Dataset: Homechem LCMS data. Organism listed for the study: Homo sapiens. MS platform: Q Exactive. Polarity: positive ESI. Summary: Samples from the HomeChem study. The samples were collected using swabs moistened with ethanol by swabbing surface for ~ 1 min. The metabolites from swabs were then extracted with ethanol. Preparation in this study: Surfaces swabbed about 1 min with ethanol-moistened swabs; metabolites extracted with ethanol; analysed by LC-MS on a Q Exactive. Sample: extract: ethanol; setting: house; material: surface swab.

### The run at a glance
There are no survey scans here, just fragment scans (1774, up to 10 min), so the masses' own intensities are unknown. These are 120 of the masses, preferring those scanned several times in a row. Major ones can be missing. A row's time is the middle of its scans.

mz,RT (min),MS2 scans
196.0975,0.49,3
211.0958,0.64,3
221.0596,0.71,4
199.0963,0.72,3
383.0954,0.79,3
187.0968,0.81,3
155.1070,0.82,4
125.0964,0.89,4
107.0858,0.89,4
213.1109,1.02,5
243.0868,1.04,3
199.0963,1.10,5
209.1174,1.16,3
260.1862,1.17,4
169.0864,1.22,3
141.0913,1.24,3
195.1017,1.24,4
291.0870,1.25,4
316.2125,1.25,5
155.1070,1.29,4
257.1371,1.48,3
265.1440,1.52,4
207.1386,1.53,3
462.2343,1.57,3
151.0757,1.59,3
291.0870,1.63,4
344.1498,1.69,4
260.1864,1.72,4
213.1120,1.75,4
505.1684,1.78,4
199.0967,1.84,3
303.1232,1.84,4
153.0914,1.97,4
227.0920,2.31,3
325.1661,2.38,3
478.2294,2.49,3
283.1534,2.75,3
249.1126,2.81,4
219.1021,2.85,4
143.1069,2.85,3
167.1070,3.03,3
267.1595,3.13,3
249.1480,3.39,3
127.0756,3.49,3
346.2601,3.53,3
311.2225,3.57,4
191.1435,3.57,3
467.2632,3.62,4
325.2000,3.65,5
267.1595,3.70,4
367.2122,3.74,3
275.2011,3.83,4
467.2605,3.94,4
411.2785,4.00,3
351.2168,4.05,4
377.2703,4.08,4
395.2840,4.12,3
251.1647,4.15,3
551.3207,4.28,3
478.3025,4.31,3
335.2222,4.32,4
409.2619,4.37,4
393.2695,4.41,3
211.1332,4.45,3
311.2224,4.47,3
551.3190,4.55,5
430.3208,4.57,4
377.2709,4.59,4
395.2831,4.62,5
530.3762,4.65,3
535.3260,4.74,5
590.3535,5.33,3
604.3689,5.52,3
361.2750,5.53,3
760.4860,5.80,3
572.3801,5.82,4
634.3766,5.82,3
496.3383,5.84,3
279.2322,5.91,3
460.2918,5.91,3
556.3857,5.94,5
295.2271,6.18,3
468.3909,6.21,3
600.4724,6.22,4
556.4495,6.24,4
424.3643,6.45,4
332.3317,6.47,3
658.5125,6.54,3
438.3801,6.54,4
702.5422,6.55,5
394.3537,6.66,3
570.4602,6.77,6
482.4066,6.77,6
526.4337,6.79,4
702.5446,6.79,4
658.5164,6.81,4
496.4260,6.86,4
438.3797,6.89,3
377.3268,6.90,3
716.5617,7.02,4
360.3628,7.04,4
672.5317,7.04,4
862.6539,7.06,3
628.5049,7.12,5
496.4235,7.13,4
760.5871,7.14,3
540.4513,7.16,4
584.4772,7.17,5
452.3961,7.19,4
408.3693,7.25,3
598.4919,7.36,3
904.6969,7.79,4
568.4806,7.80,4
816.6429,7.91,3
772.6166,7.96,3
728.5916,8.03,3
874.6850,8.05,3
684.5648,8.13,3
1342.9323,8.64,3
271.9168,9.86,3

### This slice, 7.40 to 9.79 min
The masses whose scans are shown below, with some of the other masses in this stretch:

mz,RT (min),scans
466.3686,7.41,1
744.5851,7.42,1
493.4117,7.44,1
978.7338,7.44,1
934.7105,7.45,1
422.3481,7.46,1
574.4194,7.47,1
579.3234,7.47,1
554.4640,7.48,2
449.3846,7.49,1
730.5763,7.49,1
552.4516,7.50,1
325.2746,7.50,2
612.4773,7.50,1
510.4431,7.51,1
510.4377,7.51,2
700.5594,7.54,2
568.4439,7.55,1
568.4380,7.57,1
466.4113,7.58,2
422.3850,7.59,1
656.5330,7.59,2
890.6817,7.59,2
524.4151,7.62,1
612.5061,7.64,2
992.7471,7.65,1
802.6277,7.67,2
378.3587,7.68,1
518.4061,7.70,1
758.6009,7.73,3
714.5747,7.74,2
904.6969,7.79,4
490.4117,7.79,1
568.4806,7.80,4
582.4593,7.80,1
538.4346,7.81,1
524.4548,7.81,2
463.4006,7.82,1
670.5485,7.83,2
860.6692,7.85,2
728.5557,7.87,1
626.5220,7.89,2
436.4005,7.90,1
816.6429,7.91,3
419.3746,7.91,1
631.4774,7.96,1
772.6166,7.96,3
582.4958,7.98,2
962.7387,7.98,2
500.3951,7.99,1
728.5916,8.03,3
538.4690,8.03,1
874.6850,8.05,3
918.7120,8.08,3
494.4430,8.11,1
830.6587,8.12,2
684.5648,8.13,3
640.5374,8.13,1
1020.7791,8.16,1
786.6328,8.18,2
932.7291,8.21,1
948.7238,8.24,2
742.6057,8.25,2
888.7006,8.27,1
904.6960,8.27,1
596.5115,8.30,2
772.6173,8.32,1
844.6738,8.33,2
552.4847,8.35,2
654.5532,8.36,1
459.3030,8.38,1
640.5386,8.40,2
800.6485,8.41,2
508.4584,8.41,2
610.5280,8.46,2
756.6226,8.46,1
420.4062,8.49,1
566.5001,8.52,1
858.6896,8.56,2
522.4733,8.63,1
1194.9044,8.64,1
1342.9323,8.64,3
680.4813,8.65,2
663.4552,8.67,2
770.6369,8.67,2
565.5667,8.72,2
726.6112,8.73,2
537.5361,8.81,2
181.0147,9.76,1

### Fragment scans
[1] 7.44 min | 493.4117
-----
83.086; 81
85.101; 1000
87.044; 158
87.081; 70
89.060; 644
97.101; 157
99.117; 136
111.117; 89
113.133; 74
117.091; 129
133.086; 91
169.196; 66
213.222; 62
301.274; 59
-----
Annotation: Tentatively CCCCCCCCCCCCCCCOCCOCCOCCOCCOCCOCCO or a related isomer (C27H56O7, [M+H]+). Likely class: Organooxygen compounds.
Peaks: m/z 83.086 C6H11+ | m/z 85.101 C6H13+ | m/z 87.044 C4H7O2+ | m/z 87.081 C5H11O+ | m/z 97.101 C7H13+ | m/z 99.117 C7H15+ | m/z 111.117 C8H15+ | m/z 113.133 C8H17+ | m/z 117.091 C6H13O2+ | m/z 169.196 C12H25+ | m/z 213.222 C14H29O+ | m/z 301.274 C18H37O3+

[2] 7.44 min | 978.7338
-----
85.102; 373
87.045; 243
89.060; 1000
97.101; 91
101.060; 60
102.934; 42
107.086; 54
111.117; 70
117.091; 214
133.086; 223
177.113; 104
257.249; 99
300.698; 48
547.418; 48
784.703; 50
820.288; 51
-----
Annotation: C49H104NO17+; most likely C49H100O17 as [M+NH4]+. No structure assigned.
Peaks: m/z 85.102 C6H13+ | m/z 87.045 C4H7O2+ | m/z 89.060 C4H9O2+ | m/z 97.101 C7H13+ | m/z 101.060 C5H9O2+ | m/z 107.086 C8H11+ | m/z 111.117 C8H15+ | m/z 117.091 C6H13O2+ | m/z 133.086 C6H13O3+ | m/z 177.113 C8H17O4+ | m/z 257.249 C16H33O2+ | m/z 784.703 C47H94NO7+

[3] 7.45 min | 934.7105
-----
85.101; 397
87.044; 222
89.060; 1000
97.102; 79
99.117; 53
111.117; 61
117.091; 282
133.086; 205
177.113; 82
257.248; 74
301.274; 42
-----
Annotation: C47H100NO16+; most likely C47H96O16 as [M+NH4]+. No structure assigned.
Peaks: m/z 85.101 C6H13+ | m/z 87.044 C4H7O2+ | m/z 89.060 C4H9O2+ | m/z 97.102 C7H13+ | m/z 99.117 C7H15+ | m/z 111.117 C8H15+ | m/z 117.091 C6H13O2+ | m/z 133.086 C6H13O3+ | m/z 177.113 C8H17O4+ | m/z 257.248 C16H33O2+ | m/z 301.274 C18H37O3+

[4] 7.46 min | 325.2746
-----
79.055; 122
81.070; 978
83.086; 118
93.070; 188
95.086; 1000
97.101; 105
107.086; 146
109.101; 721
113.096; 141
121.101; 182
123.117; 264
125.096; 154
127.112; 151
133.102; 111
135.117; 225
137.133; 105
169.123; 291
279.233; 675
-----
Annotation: C20H37O3+; most likely C20H36O3 as [M+H]+. No structure assigned. Likely class: Fatty Acyls.
Peaks: m/z 79.055 C6H7+ | m/z 81.070 C6H9+ | m/z 83.086 C6H11+ | m/z 93.070 C7H9+ | m/z 95.086 C7H11+ | m/z 97.101 C7H13+ | m/z 107.086 C8H11+ | m/z 109.101 C8H13+ | m/z 113.096 C7H13O+ | m/z 121.101 C9H13+ | m/z 123.117 C9H15+ | m/z 127.112 C8H15O+ | m/z 133.102 C10H13+ | m/z 135.117 C10H15+ | m/z 137.133 C10H17+ | m/z 169.123 C10H17O2+ | m/z 279.233 C18H31O2+ loss of C2H6O

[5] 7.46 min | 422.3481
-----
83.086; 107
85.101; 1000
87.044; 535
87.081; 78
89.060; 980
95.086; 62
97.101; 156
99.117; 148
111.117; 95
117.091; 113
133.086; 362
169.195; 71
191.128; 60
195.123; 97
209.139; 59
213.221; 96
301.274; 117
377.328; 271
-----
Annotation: C22H48NO6+; most likely C22H44O6 as [M+NH4]+. No structure assigned. Likely class: Carboxylic acids and derivatives. A better scan would help confirm this.
Peaks: m/z 83.086 C6H11+ | m/z 85.101 C6H13+ | m/z 87.044 C4H7O2+ | m/z 87.081 C5H11O+ | m/z 95.086 C7H11+ | m/z 97.101 C7H13+ | m/z 99.117 C7H15+ | m/z 111.117 C8H15+ | m/z 117.091 C6H13O2+ | m/z 169.195 C12H25+ | m/z 191.128 C9H19O4+ | m/z 195.123 C8H19O5+ | m/z 209.139 C9H21O5+ | m/z 213.221 C14H29O+ | m/z 301.274 C18H37O3+ | m/z 377.328 C21H45O5+ loss of CH3NO
Ranked candidates for C22H44O6 [M+NH4]+: CCCCCCCCCCCCCOCCOCCOCCOCCOC=O (in silico) 10% | something else 90%

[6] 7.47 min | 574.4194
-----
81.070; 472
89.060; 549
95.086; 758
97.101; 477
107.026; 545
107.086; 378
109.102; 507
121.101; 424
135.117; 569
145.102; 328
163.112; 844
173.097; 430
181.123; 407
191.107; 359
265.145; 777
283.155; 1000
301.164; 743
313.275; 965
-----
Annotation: By mass alone: 163.112 C11H15O+, 135.117 C10H15+, 121.101 C9H13+, 109.102 C8H13+, 107.086 C8H11+, 97.101 C7H13+, 95.086 C7H11+, 89.060 C4H9O2+, 81.070 C6H9+. Commonly read as 89.060 (polyethylene glycol unit), though other structures fit.

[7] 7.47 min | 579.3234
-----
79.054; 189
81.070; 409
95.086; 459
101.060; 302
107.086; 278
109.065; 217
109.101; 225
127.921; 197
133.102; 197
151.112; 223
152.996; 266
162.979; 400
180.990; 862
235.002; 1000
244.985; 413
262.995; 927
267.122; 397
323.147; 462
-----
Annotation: By mass alone: 109.101 C8H13+, 109.065 C7H9O+, 107.086 C8H11+, 101.060 C5H9O2+, 95.086 C7H11+, 81.070 C6H9+, 79.054 C6H7+.

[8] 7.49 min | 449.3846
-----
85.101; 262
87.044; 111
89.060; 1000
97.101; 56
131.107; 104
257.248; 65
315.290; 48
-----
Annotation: C25H53O6+; most likely C25H52O6 as [M+H]+. No structure assigned.
Peaks: m/z 85.101 C6H13+ | m/z 87.044 C4H7O2+ | m/z 97.101 C7H13+ | m/z 131.107 C7H15O2+ | m/z 257.248 C16H33O2+ | m/z 315.290 C19H39O3+

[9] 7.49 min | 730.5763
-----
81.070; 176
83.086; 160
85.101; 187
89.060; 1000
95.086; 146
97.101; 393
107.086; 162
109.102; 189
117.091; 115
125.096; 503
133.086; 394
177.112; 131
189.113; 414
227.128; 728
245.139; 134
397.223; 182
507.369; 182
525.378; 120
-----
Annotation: By mass alone: 133.086 C6H13O3+, 117.091 C6H13O2+, 109.102 C8H13+, 107.086 C8H11+, 97.101 C7H13+, 95.086 C7H11+, 89.060 C4H9O2+, 85.101 C6H13+, 83.086 C6H11+, 81.070 C6H9+. Commonly read as 133.086 (polyethylene glycol unit), 89.060 (polyethylene glycol unit), though other structures fit.

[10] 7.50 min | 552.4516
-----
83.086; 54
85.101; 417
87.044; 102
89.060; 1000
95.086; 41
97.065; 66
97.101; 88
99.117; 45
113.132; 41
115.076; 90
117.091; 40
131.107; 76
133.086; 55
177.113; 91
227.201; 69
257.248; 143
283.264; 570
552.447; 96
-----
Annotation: By mass alone: 133.086 C6H13O3+, 131.107 C7H15O2+, 115.076 C6H11O2+, 97.101 C7H13+, 97.065 C6H9O+, 89.060 C4H9O2+, 87.044 C4H7O2+, 85.101 C6H13+, 83.086 C6H11+. Commonly read as 89.060 (polyethylene glycol unit), though other structures fit.

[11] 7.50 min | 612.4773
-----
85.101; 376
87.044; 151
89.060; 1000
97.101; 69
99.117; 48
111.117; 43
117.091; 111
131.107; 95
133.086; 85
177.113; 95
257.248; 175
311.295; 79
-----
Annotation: By mass alone: 133.086 C6H13O3+, 131.107 C7H15O2+, 117.091 C6H13O2+, 97.101 C7H13+, 89.060 C4H9O2+, 87.044 C4H7O2+, 85.101 C6H13+. Commonly read as 89.060 (polyethylene glycol unit), though other structures fit. Tentative formulas, best first: C35H67NO5P+, score 0.09.

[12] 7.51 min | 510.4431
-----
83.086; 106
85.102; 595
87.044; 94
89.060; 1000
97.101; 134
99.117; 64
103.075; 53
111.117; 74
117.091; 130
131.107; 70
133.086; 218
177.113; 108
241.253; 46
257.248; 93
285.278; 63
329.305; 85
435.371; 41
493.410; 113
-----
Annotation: By mass alone: 133.086 C6H13O3+, 131.107 C7H15O2+, 117.091 C6H13O2+, 111.117 C8H15+, 103.075 C5H11O2+, 99.117 C7H15+, 97.101 C7H13+, 89.060 C4H9O2+, 87.044 C4H7O2+, 85.102 C6H13+, 83.086 C6H11+. Commonly read as 133.086 (polyethylene glycol unit), 89.060 (polyethylene glycol unit), though other structures fit.

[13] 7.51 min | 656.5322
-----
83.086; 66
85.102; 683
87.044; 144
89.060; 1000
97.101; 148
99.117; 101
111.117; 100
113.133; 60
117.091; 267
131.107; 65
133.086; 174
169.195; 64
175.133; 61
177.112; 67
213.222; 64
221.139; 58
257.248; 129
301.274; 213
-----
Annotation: Tentatively CCCCCCCCCCCCCCCCOCCOCCOCCOCCOCCOCCOCCOCCOCCO or a related isomer (C34H70O10, [M+NH4]+).
Peaks: m/z 83.086 C6H11+ | m/z 85.102 C6H13+ | m/z 87.044 C4H7O2+ | m/z 97.101 C7H13+ | m/z 99.117 C7H15+ | m/z 111.117 C8H15+ | m/z 113.133 C8H17+ | m/z 117.091 C6H13O2+ | m/z 131.107 C7H15O2+ | m/z 169.195 C12H25+ | m/z 175.133 C9H19O3+ | m/z 213.222 C14H29O+ | m/z 257.248 C16H33O2+ | m/z 301.274 C18H37O3+

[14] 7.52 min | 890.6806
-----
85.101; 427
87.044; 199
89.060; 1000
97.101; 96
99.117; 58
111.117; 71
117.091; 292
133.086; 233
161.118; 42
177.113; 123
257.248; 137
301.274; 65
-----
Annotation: Tentatively CCCCCCCCCCCCCCCCCOCCOCCOCCOCCOCCOCCOCCOCCOCCOCCOCCOCCOCCOCCO or a related isomer (C45H92O15, [M+NH4]+). Likely class: Organooxygen compounds.
Peaks: m/z 85.101 C6H13+ | m/z 87.044 C4H7O2+ | m/z 89.060 C4H9O2+ | m/z 97.101 C7H13+ | m/z 99.117 C7H15+ | m/z 111.117 C8H15+ | m/z 117.091 C6H13O2+ | m/z 133.086 C6H13O3+ | m/z 161.118 C8H17O3+ | m/z 177.113 C8H17O4+ | m/z 257.248 C16H33O2+ | m/z 301.274 C18H37O3+

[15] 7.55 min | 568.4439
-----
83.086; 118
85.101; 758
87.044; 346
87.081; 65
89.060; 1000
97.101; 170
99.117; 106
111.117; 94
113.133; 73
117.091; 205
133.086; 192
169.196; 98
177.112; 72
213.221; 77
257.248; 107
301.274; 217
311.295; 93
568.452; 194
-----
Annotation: Tentatively CCCCCCCCCCCCCCCOCCOCCOCCOCCOCCOCCOCC(=O)O or a related isomer (C29H58O9, [M+NH4]+). Likely class: Carboxylic acids and derivatives. A better scan would help confirm this.
Peaks: m/z 83.086 C6H11+ | m/z 85.101 C6H13+ | m/z 87.044 C4H7O2+ | m/z 87.081 C5H11O+ | m/z 89.060 C4H9O2+ | m/z 97.101 C7H13+ | m/z 99.117 C7H15+ | m/z 111.117 C8H15+ | m/z 113.133 C8H17+ | m/z 117.091 C6H13O2+ | m/z 133.086 C6H13O3+ | m/z 169.196 C12H25+ | m/z 177.112 C8H17O4+ | m/z 213.221 C14H29O+ | m/z 257.248 C16H33O2+ | m/z 301.274 C18H37O3+ | m/z 311.295 C20H39O2+

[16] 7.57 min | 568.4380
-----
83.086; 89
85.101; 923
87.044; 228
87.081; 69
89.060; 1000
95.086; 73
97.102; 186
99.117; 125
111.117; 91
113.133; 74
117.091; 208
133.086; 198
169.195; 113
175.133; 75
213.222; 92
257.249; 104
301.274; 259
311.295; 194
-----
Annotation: By mass alone: 169.195 C12H25+, 133.086 C6H13O3+, 117.091 C6H13O2+, 113.133 C8H17+, 111.117 C8H15+, 99.117 C7H15+, 97.102 C7H13+, 95.086 C7H11+, 89.060 C4H9O2+, 87.081 C5H11O+, 87.044 C4H7O2+, 85.101 C6H13+, 83.086 C6H11+. Commonly read as 133.086 (polyethylene glycol unit), 89.060 (polyethylene glycol unit), though other structures fit.

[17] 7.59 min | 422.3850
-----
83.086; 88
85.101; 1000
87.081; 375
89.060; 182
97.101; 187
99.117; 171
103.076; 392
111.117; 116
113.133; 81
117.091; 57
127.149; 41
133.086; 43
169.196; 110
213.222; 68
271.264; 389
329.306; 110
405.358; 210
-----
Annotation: C23H52NO5+; most likely C23H48O5 as [M+NH4]+. No structure assigned. Likely class: Organooxygen compounds.
Peaks: m/z 83.086 C6H11+ | m/z 85.101 C6H13+ | m/z 87.081 C5H11O+ | m/z 97.101 C7H13+ | m/z 99.117 C7H15+ | m/z 103.076 C5H11O2+ | m/z 111.117 C8H15+ | m/z 113.133 C8H17+ | m/z 117.091 C6H13O2+ | m/z 127.149 C9H19+ | m/z 169.196 C12H25+ | m/z 213.222 C14H29O+ | m/z 329.306 C20H41O3+ | m/z 405.358 C23H49O5+ loss of NH3
Ranked candidates for C23H48O5 [M+NH4]+: CCCCCCCCCCCCOCCOCC(C)OCC(C)OCC(C)O (in silico) 17% | something else 83%

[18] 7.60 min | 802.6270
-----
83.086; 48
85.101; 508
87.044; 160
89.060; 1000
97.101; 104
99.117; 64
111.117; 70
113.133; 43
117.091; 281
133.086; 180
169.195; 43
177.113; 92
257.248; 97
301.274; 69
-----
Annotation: Tentatively CCCCCCCCCCCCCCCCCOCCOCCOCCOCCOCCOCCOCCOCCOCCOCCOCCOCCO or a related isomer (C41H84O13, [M+NH4]+).
Peaks: m/z 83.086 C6H11+ | m/z 85.101 C6H13+ | m/z 87.044 C4H7O2+ | m/z 89.060 C4H9O2+ | m/z 97.101 C7H13+ | m/z 99.117 C7H15+ | m/z 111.117 C8H15+ | m/z 113.133 C8H17+ | m/z 117.091 C6H13O2+ | m/z 133.086 C6H13O3+ | m/z 169.195 C12H25+ | m/z 177.113 C8H17O4+ | m/z 257.248 C16H33O2+ | m/z 301.274 C18H37O3+

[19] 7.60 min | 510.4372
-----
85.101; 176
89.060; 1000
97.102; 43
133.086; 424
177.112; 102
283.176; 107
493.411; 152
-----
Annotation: Appears at about the same time as scan 1, and the two masses fit one molecule, C27H56O7, as [M+H]+ there and [M+NH4]+ here. Tentatively CCCCCCCCCCCCCCCOCCOCCOCCOCCOCCOCCO or a related isomer (C27H56O7, [M+NH4]+). Likely class: Organooxygen compounds.
Peaks: m/z 85.101 C6H13+ | m/z 97.102 C7H13+ | m/z 283.176 C12H27O7+ | m/z 493.411 C27H57O7+ loss of NH3

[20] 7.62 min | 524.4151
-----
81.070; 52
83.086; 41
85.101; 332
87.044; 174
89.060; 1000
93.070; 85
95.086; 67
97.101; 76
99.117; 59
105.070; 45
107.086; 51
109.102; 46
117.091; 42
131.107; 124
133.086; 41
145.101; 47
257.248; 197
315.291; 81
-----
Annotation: C27H58NO8+; most likely C27H54O8 as [M+NH4]+. No structure assigned. A better scan would help confirm this.
Peaks: m/z 81.070 C6H9+ | m/z 83.086 C6H11+ | m/z 85.101 C6H13+ | m/z 87.044 C4H7O2+ | m/z 93.070 C7H9+ | m/z 95.086 C7H11+ | m/z 97.101 C7H13+ | m/z 99.117 C7H15+ | m/z 105.070 C8H9+ | m/z 107.086 C8H11+ | m/z 109.102 C8H13+ | m/z 117.091 C6H13O2+ | m/z 131.107 C7H15O2+ | m/z 145.101 C11H13+ | m/z 257.248 C16H33O2+ | m/z 315.291 C19H39O3+

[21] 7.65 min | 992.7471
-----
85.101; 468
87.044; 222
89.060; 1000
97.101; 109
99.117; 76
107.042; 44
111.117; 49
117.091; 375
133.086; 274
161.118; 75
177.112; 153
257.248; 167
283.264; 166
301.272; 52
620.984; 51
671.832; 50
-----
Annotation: C50H106NO17+; most likely C50H102O17 as [M+NH4]+. No structure assigned.
Peaks: m/z 85.101 C6H13+ | m/z 87.044 C4H7O2+ | m/z 89.060 C4H9O2+ | m/z 97.101 C7H13+ | m/z 99.117 C7H15+ | m/z 111.117 C8H15+ | m/z 117.091 C6H13O2+ | m/z 133.086 C6H13O3+ | m/z 161.118 C8H17O3+ | m/z 177.112 C8H17O4+ | m/z 257.248 C16H33O2+ | m/z 283.264 C18H35O2+
Ranked candidates for C50H102O17 [M+NH4]+: CCCCCCCCCCCCCCCCCCOCCOCCOCCOCCOCCOCCOCCOCCOCCOCCOCCOCCOCCOCCOCCOCCO 52% | CC(C)CCCCCCCCCCCCCCCOCCOCCOCCOCCOCCOCCOCCOCCOCCOCCOCCOCCOCCOCCOCCOCCO 4% | something else 44%

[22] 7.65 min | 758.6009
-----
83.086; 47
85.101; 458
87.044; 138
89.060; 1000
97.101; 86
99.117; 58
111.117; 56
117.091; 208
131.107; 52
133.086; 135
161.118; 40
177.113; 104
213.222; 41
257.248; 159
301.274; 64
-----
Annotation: Tentatively CCCCCCCCCCCCCCCCCOCCOCCOCCOCCOCCOCCOCCOCCOCCOCCOCCO or a related isomer (C39H80O12, [M+NH4]+). Likely class: Organooxygen compounds.
Peaks: m/z 83.086 C6H11+ | m/z 85.101 C6H13+ | m/z 87.044 C4H7O2+ | m/z 89.060 C4H9O2+ | m/z 97.101 C7H13+ | m/z 99.117 C7H15+ | m/z 111.117 C8H15+ | m/z 117.091 C6H13O2+ | m/z 131.107 C7H15O2+ | m/z 133.086 C6H13O3+ | m/z 161.118 C8H17O3+ | m/z 177.113 C8H17O4+ | m/z 213.222 C14H29O+ | m/z 257.248 C16H33O2+ | m/z 301.274 C18H37O3+

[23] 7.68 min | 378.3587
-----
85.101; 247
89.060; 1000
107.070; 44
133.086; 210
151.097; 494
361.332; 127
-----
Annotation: Tentatively 2-[2-(2-pentadecoxyethoxy)ethoxy]ethanol, CCCCCCCCCCCCCCCOCCOCCOCCO or a related isomer (C21H44O4, [M+NH4]+). Likely class: Organooxygen compounds.
Peaks: m/z 85.101 C6H13+ | m/z 107.070 C4H11O3+ | m/z 151.097 C6H15O4+ | m/z 361.332 C21H45O4+ loss of NH3

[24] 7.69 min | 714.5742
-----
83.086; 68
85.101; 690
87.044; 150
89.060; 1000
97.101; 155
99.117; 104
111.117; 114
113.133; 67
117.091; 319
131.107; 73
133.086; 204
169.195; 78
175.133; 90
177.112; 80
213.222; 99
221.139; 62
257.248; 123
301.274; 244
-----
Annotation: Tentatively CCCCCCCCCCCCCCCCCOCCOCCOCCOCCOCCOCCOCCOCCOCCOCCO or a related isomer (C37H76O11, [M+NH4]+).
Peaks: m/z 83.086 C6H11+ | m/z 85.101 C6H13+ | m/z 87.044 C4H7O2+ | m/z 97.101 C7H13+ | m/z 99.117 C7H15+ | m/z 111.117 C8H15+ | m/z 113.133 C8H17+ | m/z 117.091 C6H13O2+ | m/z 131.107 C7H15O2+ | m/z 169.195 C12H25+ | m/z 175.133 C9H19O3+ | m/z 213.222 C14H29O+ | m/z 257.248 C16H33O2+ | m/z 301.274 C18H37O3+

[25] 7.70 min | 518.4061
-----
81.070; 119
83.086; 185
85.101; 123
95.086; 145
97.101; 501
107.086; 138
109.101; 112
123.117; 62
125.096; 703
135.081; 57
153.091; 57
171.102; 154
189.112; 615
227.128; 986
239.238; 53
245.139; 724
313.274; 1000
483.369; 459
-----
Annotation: Best ion formula, uncertain: C28H56NO7+.
Peaks: m/z 81.070 C6H9+ | m/z 83.086 C6H11+ | m/z 85.101 C6H13+ | m/z 95.086 C7H11+ | m/z 97.101 C7H13+ | m/z 107.086 C8H11+ | m/z 109.101 C8H13+ | m/z 123.117 C9H15+ | m/z 153.091 C9H13O2+ | m/z 171.102 C9H15O3+ | m/z 189.112 C9H17O4+ | m/z 227.128 C12H19O4+ | m/z 239.238 C16H31O+ | m/z 245.139 C12H21O5+ | m/z 313.274 C19H37O3+ | m/z 483.369 C28H51O6+ loss of H2O + NH3

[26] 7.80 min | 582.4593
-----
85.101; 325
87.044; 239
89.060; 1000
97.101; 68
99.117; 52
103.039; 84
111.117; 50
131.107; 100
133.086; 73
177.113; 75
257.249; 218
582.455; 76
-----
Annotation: C30H64NO9+; most likely C30H60O9 as [M+NH4]+. No structure assigned.
Peaks: m/z 85.101 C6H13+ | m/z 87.044 C4H7O2+ | m/z 89.060 C4H9O2+ | m/z 97.101 C7H13+ | m/z 99.117 C7H15+ | m/z 103.039 C4H7O3+ | m/z 111.117 C8H15+ | m/z 131.107 C7H15O2+ | m/z 133.086 C6H13O3+ | m/z 177.113 C8H17O4+ | m/z 257.249 C16H33O2+ | m/z 582.455 C30H64NO9+ precursor
Ranked candidates: C=COCCOCCOCCOCCOCCOCCOCCOCCOCCCCCCCCCCCC as [M+NH4]+ 11% | CCCCCCCCCCCCOCCOCCOCCOCCOCCOCCOCCOCCOCCN as [M+H]+ 8% | CCCCCCCCCCCCOCCOCCOCCOCCOCCOCCOCC1COC(C)(C)O1 as [M+NH4]+ (in silico) 3% | something else 78%

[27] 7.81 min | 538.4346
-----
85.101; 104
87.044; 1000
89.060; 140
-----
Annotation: C28H60NO8+; most likely C28H56O8 as [M+NH4]+. No structure assigned. Likely class: Carboxylic acids and derivatives.
Peaks: m/z 85.101 C6H13+ | m/z 87.044 C4H7O2+
Ranked candidates for C28H56O8 [M+NH4]+: CCCCCCCCCCCCCCOCCOCCOCCOCCOCCOCCOC(C)=O (in silico) 15% | CCCCCCCCCCCCCCCCOCCOCCOCCOCCOCCOCC(=O)O 5% | CCCCCCCCCCCCCCOCCOCCOCCOCCOCCOCCC(=O)OC (in silico) 4% | something else 76%

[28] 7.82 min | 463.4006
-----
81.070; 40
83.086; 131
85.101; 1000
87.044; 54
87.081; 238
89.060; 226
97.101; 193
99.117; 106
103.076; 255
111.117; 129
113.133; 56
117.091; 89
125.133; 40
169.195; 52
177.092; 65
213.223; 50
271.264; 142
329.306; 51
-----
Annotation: C26H55O6+; most likely C26H54O6 as [M+H]+. No structure assigned. Likely class: Organooxygen compounds.
Peaks: m/z 81.070 C6H9+ | m/z 83.086 C6H11+ | m/z 85.101 C6H13+ | m/z 87.044 C4H7O2+ | m/z 87.081 C5H11O+ | m/z 97.101 C7H13+ | m/z 99.117 C7H15+ | m/z 103.076 C5H11O2+ | m/z 111.117 C8H15+ | m/z 113.133 C8H17+ | m/z 117.091 C6H13O2+ | m/z 125.133 C9H17+ | m/z 169.195 C12H25+ | m/z 213.223 C14H29O+ | m/z 271.264 C17H35O2+ | m/z 329.306 C20H41O3+

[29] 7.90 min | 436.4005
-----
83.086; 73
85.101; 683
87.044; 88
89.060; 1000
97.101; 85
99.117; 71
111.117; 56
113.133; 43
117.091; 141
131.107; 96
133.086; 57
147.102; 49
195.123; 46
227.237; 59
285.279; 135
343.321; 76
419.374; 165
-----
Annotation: C24H54NO5+; most likely C24H50O5 as [M+NH4]+. No structure assigned. Likely class: Organooxygen compounds.
Peaks: m/z 83.086 C6H11+ | m/z 85.101 C6H13+ | m/z 87.044 C4H7O2+ | m/z 97.101 C7H13+ | m/z 99.117 C7H15+ | m/z 111.117 C8H15+ | m/z 113.133 C8H17+ | m/z 117.091 C6H13O2+ | m/z 131.107 C7H15O2+ | m/z 147.102 C7H15O3+ | m/z 195.123 C8H19O5+ | m/z 227.237 C15H31O+ | m/z 343.321 C21H43O3+ | m/z 419.374 C24H51O5+ loss of NH3
Ranked candidates for C24H50O5 [M+NH4]+: 2-[2-[2-(2-hexadecoxyethoxy)ethoxy]ethoxy]ethanol, CCCCCCCCCCCCCCCCOCCOCCOCCOCCO 43% | CCCCCCCCCCCCOCC(C)OCC(C)OCC(C)OCC(C)O 8% | CCCCCCCCCCCCCCCOCC(C)OCCOCCOCCO (in silico) 3% | something else 46%

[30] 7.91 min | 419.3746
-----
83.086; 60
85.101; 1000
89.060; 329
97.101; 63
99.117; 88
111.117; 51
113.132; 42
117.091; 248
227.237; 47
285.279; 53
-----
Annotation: Comes out with scan 29, and the two masses fit one molecule, C24H50O5, as [M+NH4]+ there and [M+H]+ here. Tentatively CCCCCCCCCCCCOCC(C)OCC(C)OCC(C)OCC(C)O or a related isomer (C24H50O5, [M+H]+).
Peaks: m/z 83.086 C6H11+ | m/z 85.101 C6H13+ | m/z 97.101 C7H13+ | m/z 99.117 C7H15+ | m/z 111.117 C8H15+ | m/z 113.132 C8H17+ | m/z 117.091 C6H13O2+ | m/z 227.237 C15H31O+ | m/z 285.279 C18H37O2+

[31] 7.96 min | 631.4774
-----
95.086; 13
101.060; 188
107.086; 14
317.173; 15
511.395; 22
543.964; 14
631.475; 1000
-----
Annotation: C33H68NaO9+; most likely C33H68O9 as [M+Na]+. No structure assigned. Another ion of the same compound would help confirm this.
Peaks: m/z 95.086 C7H11+ | m/z 101.060 C5H9O2+ | m/z 107.086 C8H11+ | m/z 631.475 C33H68NaO9+ precursor

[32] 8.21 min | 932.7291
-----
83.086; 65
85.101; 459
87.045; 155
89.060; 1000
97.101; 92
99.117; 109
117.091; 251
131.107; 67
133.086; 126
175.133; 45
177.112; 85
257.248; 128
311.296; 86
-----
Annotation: Best ion formula, uncertain: C48H102NO15+.
Peaks: m/z 83.086 C6H11+ | m/z 85.101 C6H13+ | m/z 87.045 C4H7O2+ | m/z 89.060 C4H9O2+ | m/z 97.101 C7H13+ | m/z 99.117 C7H15+ | m/z 117.091 C6H13O2+ | m/z 131.107 C7H15O2+ | m/z 133.086 C6H13O3+ | m/z 175.133 C9H19O3+ | m/z 177.112 C8H17O4+ | m/z 257.248 C16H33O2+ | m/z 311.296 C20H39O2+

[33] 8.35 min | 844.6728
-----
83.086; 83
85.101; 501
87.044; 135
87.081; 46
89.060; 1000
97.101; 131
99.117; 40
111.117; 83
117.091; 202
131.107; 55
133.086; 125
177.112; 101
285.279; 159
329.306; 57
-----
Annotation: C44H94NO13+; most likely C44H90O13 as [M+NH4]+. No structure assigned. Likely class: Organooxygen compounds.
Peaks: m/z 83.086 C6H11+ | m/z 85.101 C6H13+ | m/z 87.044 C4H7O2+ | m/z 87.081 C5H11O+ | m/z 97.101 C7H13+ | m/z 99.117 C7H15+ | m/z 111.117 C8H15+ | m/z 117.091 C6H13O2+ | m/z 131.107 C7H15O2+ | m/z 285.279 C18H37O2+ | m/z 329.306 C20H41O3+
Ranked candidates for C44H90O13 [M+NH4]+: CCCCCCCCCCCCCCOCC(C)OCC(C)OCC(C)OCC(C)OCC(C)OCC(C)OCCOCCOCCOCCOCCOCCO 11% | something else 89%

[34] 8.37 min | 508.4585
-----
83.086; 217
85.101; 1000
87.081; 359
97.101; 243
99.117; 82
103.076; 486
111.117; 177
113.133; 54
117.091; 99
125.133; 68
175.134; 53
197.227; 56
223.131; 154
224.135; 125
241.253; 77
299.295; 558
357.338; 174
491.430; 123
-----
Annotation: C28H62NO6+; most likely C28H58O6 as [M+NH4]+. No structure assigned. Likely class: Organooxygen compounds.
Peaks: m/z 83.086 C6H11+ | m/z 85.101 C6H13+ | m/z 87.081 C5H11O+ | m/z 97.101 C7H13+ | m/z 99.117 C7H15+ | m/z 103.076 C5H11O2+ | m/z 111.117 C8H15+ | m/z 113.133 C8H17+ | m/z 117.091 C6H13O2+ | m/z 125.133 C9H17+ | m/z 175.134 C9H19O3+ | m/z 197.227 C14H29+ | m/z 241.253 C16H33O+ | m/z 491.430 C28H59O6+ loss of NH3

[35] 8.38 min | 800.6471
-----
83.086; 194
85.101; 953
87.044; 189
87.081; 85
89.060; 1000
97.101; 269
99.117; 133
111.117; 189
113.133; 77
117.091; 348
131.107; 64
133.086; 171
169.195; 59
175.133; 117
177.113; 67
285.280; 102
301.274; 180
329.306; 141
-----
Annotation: C42H90NO12+; most likely C42H86O12 as [M+NH4]+. No structure assigned.
Peaks: m/z 83.086 C6H11+ | m/z 85.101 C6H13+ | m/z 87.044 C4H7O2+ | m/z 87.081 C5H11O+ | m/z 97.101 C7H13+ | m/z 99.117 C7H15+ | m/z 111.117 C8H15+ | m/z 113.133 C8H17+ | m/z 117.091 C6H13O2+ | m/z 131.107 C7H15O2+ | m/z 169.195 C12H25+ | m/z 175.133 C9H19O3+ | m/z 285.280 C18H37O2+ | m/z 301.274 C18H37O3+ | m/z 329.306 C20H41O3+
Ranked candidates for C42H86O12 [M+NH4]+: CCCCCCCCCCCCCCOCC(C)OCC(C)OCC(C)OCC(C)OCC(C)OCC(C)OCCOCCOCCOCCOCCO 25% | something else 75%

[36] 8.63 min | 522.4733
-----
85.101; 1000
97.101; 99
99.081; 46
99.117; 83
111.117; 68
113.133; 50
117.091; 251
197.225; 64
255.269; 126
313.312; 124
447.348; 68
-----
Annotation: C29H64NO6+; most likely C29H60O6 as [M+NH4]+. No structure assigned.
Peaks: m/z 85.101 C6H13+ | m/z 97.101 C7H13+ | m/z 99.081 C6H11O+ | m/z 99.117 C7H15+ | m/z 111.117 C8H15+ | m/z 113.133 C8H17+ | m/z 117.091 C6H13O2+ | m/z 255.269 C17H35O+
Ranked candidates for C29H60O6 [M+NH4]+: CCCCCCCCCCCCCCOCC(C)OCC(C)OCC(C)OCC(C)OCC(C)O (in silico) 21% | something else 79%

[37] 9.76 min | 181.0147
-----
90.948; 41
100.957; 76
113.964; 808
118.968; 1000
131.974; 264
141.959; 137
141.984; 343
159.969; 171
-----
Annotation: Reads as inorganic or metal-containing ion.

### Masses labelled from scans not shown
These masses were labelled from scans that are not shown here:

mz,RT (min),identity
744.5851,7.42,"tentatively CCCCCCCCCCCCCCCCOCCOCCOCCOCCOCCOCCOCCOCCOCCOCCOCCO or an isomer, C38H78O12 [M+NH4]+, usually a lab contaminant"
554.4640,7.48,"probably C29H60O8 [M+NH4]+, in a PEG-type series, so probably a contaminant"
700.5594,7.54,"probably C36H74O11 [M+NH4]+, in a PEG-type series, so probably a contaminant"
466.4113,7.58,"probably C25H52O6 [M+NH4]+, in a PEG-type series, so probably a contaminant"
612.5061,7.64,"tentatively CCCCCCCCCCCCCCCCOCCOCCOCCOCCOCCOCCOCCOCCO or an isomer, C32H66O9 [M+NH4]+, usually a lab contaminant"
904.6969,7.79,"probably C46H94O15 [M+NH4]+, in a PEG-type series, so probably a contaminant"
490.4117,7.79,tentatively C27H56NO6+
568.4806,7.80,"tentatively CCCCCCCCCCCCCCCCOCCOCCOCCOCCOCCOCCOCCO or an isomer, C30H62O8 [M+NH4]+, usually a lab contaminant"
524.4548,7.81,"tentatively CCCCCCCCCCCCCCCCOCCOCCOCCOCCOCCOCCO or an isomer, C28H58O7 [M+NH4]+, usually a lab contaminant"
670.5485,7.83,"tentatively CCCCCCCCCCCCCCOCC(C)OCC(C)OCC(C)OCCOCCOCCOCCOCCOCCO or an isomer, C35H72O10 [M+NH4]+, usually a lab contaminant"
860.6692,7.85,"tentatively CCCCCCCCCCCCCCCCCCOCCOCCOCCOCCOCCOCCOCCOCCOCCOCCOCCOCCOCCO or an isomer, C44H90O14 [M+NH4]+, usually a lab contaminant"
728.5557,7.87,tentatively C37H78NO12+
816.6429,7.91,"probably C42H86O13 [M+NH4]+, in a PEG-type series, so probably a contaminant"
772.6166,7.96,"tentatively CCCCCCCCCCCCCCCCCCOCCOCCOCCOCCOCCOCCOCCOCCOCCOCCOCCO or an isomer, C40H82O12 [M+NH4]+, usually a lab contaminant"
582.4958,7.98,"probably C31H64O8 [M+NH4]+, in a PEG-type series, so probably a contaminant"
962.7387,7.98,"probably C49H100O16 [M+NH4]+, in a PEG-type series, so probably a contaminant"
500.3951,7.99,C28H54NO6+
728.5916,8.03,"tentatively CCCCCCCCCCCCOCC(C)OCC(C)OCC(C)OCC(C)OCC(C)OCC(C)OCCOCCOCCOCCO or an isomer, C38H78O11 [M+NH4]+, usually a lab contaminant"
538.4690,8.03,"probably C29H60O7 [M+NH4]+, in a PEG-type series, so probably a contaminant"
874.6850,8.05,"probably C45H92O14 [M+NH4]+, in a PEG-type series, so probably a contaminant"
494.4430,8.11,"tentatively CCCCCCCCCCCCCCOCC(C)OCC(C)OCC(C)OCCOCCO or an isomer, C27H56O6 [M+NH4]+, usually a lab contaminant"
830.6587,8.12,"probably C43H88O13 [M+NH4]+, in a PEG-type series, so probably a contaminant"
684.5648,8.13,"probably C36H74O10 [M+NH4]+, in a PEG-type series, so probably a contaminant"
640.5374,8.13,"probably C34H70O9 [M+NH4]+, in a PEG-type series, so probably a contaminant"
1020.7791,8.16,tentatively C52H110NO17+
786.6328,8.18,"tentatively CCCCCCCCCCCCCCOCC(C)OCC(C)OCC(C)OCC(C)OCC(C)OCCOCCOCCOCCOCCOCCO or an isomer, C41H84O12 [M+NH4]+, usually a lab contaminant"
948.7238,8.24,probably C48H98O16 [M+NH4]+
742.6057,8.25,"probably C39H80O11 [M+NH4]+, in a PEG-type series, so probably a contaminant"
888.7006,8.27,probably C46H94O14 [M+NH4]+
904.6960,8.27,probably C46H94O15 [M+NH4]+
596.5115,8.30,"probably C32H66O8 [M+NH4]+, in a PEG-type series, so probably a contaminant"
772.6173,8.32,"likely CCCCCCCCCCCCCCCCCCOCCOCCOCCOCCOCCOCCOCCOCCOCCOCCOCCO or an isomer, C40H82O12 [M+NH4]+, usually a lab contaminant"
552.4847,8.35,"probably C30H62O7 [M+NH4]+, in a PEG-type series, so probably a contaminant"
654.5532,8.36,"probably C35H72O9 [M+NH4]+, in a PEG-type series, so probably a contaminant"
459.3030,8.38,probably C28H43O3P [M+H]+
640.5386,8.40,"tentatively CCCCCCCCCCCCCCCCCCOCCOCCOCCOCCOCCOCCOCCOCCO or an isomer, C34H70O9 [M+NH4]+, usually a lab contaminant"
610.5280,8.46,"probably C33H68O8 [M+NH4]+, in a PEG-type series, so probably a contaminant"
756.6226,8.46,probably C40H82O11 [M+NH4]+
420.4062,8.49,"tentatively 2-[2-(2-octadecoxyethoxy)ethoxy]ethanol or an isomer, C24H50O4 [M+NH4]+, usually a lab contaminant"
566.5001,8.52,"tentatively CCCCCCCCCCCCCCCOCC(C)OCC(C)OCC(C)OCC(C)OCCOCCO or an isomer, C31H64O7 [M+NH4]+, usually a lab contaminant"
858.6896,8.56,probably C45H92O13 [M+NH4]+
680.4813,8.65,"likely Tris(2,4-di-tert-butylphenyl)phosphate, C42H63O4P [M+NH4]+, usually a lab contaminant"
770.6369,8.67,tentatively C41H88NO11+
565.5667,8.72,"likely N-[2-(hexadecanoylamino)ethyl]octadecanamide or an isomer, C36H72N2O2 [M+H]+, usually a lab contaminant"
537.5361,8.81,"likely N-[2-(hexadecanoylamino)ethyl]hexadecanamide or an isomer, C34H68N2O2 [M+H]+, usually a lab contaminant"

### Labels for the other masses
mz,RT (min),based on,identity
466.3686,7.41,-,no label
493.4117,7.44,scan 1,"tentatively CCCCCCCCCCCCCCCOCCOCCOCCOCCOCCOCCO or an isomer, C27H56O7 [M+H]+, usually a lab contaminant"
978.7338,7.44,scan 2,"probably C49H100O17 [M+NH4]+, in a PEG-type series, so probably a contaminant"
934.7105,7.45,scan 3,"probably C47H96O16 [M+NH4]+, in a PEG-type series, so probably a contaminant"
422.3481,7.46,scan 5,probably C22H44O6 [M+NH4]+
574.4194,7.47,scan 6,no label
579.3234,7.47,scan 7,no label
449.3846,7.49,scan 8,probably C25H52O6 [M+H]+
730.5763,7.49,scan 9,no label
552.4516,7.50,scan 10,no label
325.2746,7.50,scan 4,probably C20H36O3 [M+H]+
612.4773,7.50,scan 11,no label
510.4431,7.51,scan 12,no label
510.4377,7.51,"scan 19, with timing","probably [M+NH4]+ of the molecule that gives 493.4117 (tentatively CCCCCCCCCCCCCCCOCCOCCOCCOCCOCCOCCO or an isomer), usually a lab contaminant"
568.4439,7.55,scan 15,"tentatively CCCCCCCCCCCCCCCOCCOCCOCCOCCOCCOCCOCC(=O)O or an isomer, C29H58O9 [M+NH4]+, usually a lab contaminant"
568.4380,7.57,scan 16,no label
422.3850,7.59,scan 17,"probably C23H48O5 [M+NH4]+, in a PEG-type series, so probably a contaminant"
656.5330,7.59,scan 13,"tentatively CCCCCCCCCCCCCCCCOCCOCCOCCOCCOCCOCCOCCOCCOCCO or an isomer, C34H70O10 [M+NH4]+, usually a lab contaminant"
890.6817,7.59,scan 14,"tentatively CCCCCCCCCCCCCCCCCOCCOCCOCCOCCOCCOCCOCCOCCOCCOCCOCCOCCOCCOCCO or an isomer, C45H92O15 [M+NH4]+, usually a lab contaminant"
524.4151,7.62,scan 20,probably C27H54O8 [M+NH4]+
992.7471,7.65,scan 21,probably C50H102O17 [M+NH4]+
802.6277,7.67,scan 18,"tentatively CCCCCCCCCCCCCCCCCOCCOCCOCCOCCOCCOCCOCCOCCOCCOCCOCCOCCO or an isomer, C41H84O13 [M+NH4]+, usually a lab contaminant"
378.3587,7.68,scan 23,"tentatively 2-[2-(2-pentadecoxyethoxy)ethoxy]ethanol or an isomer, C21H44O4 [M+NH4]+, usually a lab contaminant"
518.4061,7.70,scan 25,tentatively C28H56NO7+
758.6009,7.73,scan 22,"tentatively CCCCCCCCCCCCCCCCCOCCOCCOCCOCCOCCOCCOCCOCCOCCOCCOCCO or an isomer, C39H80O12 [M+NH4]+, usually a lab contaminant"
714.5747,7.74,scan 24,"tentatively CCCCCCCCCCCCCCCCCOCCOCCOCCOCCOCCOCCOCCOCCOCCOCCO or an isomer, C37H76O11 [M+NH4]+, usually a lab contaminant"
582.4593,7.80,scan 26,probably C30H60O9 [M+NH4]+
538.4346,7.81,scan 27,probably C28H56O8 [M+NH4]+
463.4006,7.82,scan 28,probably C26H54O6 [M+H]+
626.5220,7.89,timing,probably [M+NH4]+ of the molecule that gives 631.4774 (C33H68O9)
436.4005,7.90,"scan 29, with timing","probably [M+NH4]+ of the molecule that gives 419.3746 (tentatively CCCCCCCCCCCCOCC(C)OCC(C)OCC(C)OCC(C)O or an isomer), usually a lab contaminant"
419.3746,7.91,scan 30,"tentatively CCCCCCCCCCCCOCC(C)OCC(C)OCC(C)OCC(C)O or an isomer, C24H50O5 [M+H]+, usually a lab contaminant"
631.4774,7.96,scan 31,probably C33H68O9 [M+Na]+
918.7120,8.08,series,"likely a PEG-type polymer or detergent, in a series with steps of C2H4O"
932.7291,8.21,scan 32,tentatively C48H102NO15+
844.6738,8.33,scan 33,probably C44H90O13 [M+NH4]+
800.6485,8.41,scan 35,probably C42H86O12 [M+NH4]+
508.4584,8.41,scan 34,"probably C28H58O6 [M+NH4]+, in a PEG-type series, so probably a contaminant"
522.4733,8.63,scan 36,"probably C29H60O6 [M+NH4]+, in a PEG-type series, so probably a contaminant"
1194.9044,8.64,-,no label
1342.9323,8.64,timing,"probably [2M+NH4]+ of the molecule that gives 680.4813 (likely Tris(2,4-di-tert-butylphenyl)phosphate), usually a lab contaminant"
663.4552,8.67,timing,"probably [M+H]+ of the molecule that gives 680.4813 (likely Tris(2,4-di-tert-butylphenyl)phosphate), usually a lab contaminant"
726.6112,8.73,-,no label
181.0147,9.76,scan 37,probably an inorganic or metal-containing ion

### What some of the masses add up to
- At 7.44 min, 2 masses probably come from one molecule, tentatively CCCCCCCCCCCCCCCOCCOCCOCCOCCOCCOCCO or an isomer (C27H56O7), usually a lab contaminant: 493.4117 [M+H]+ and 510.4377 [M+NH4]+.
- At 7.91 min, 2 masses probably come from one molecule, tentatively CCCCCCCCCCCCOCC(C)OCC(C)OCC(C)OCC(C)O or an isomer (C24H50O5), usually a lab contaminant: 419.3746 [M+H]+ and 436.4005 [M+NH4]+.
- At 7.96 min, 2 masses probably come from one molecule, C33H68O9: 631.4774 [M+Na]+ and 626.5220 [M+NH4]+.
- At 8.65 min, 3 masses probably come from one molecule, likely Tris(2,4-di-tert-butylphenyl)phosphate (C42H63O4P), usually a lab contaminant: 680.4813 [M+NH4]+, 663.4552 [M+H]+ and 1342.9323 [2M+NH4]+.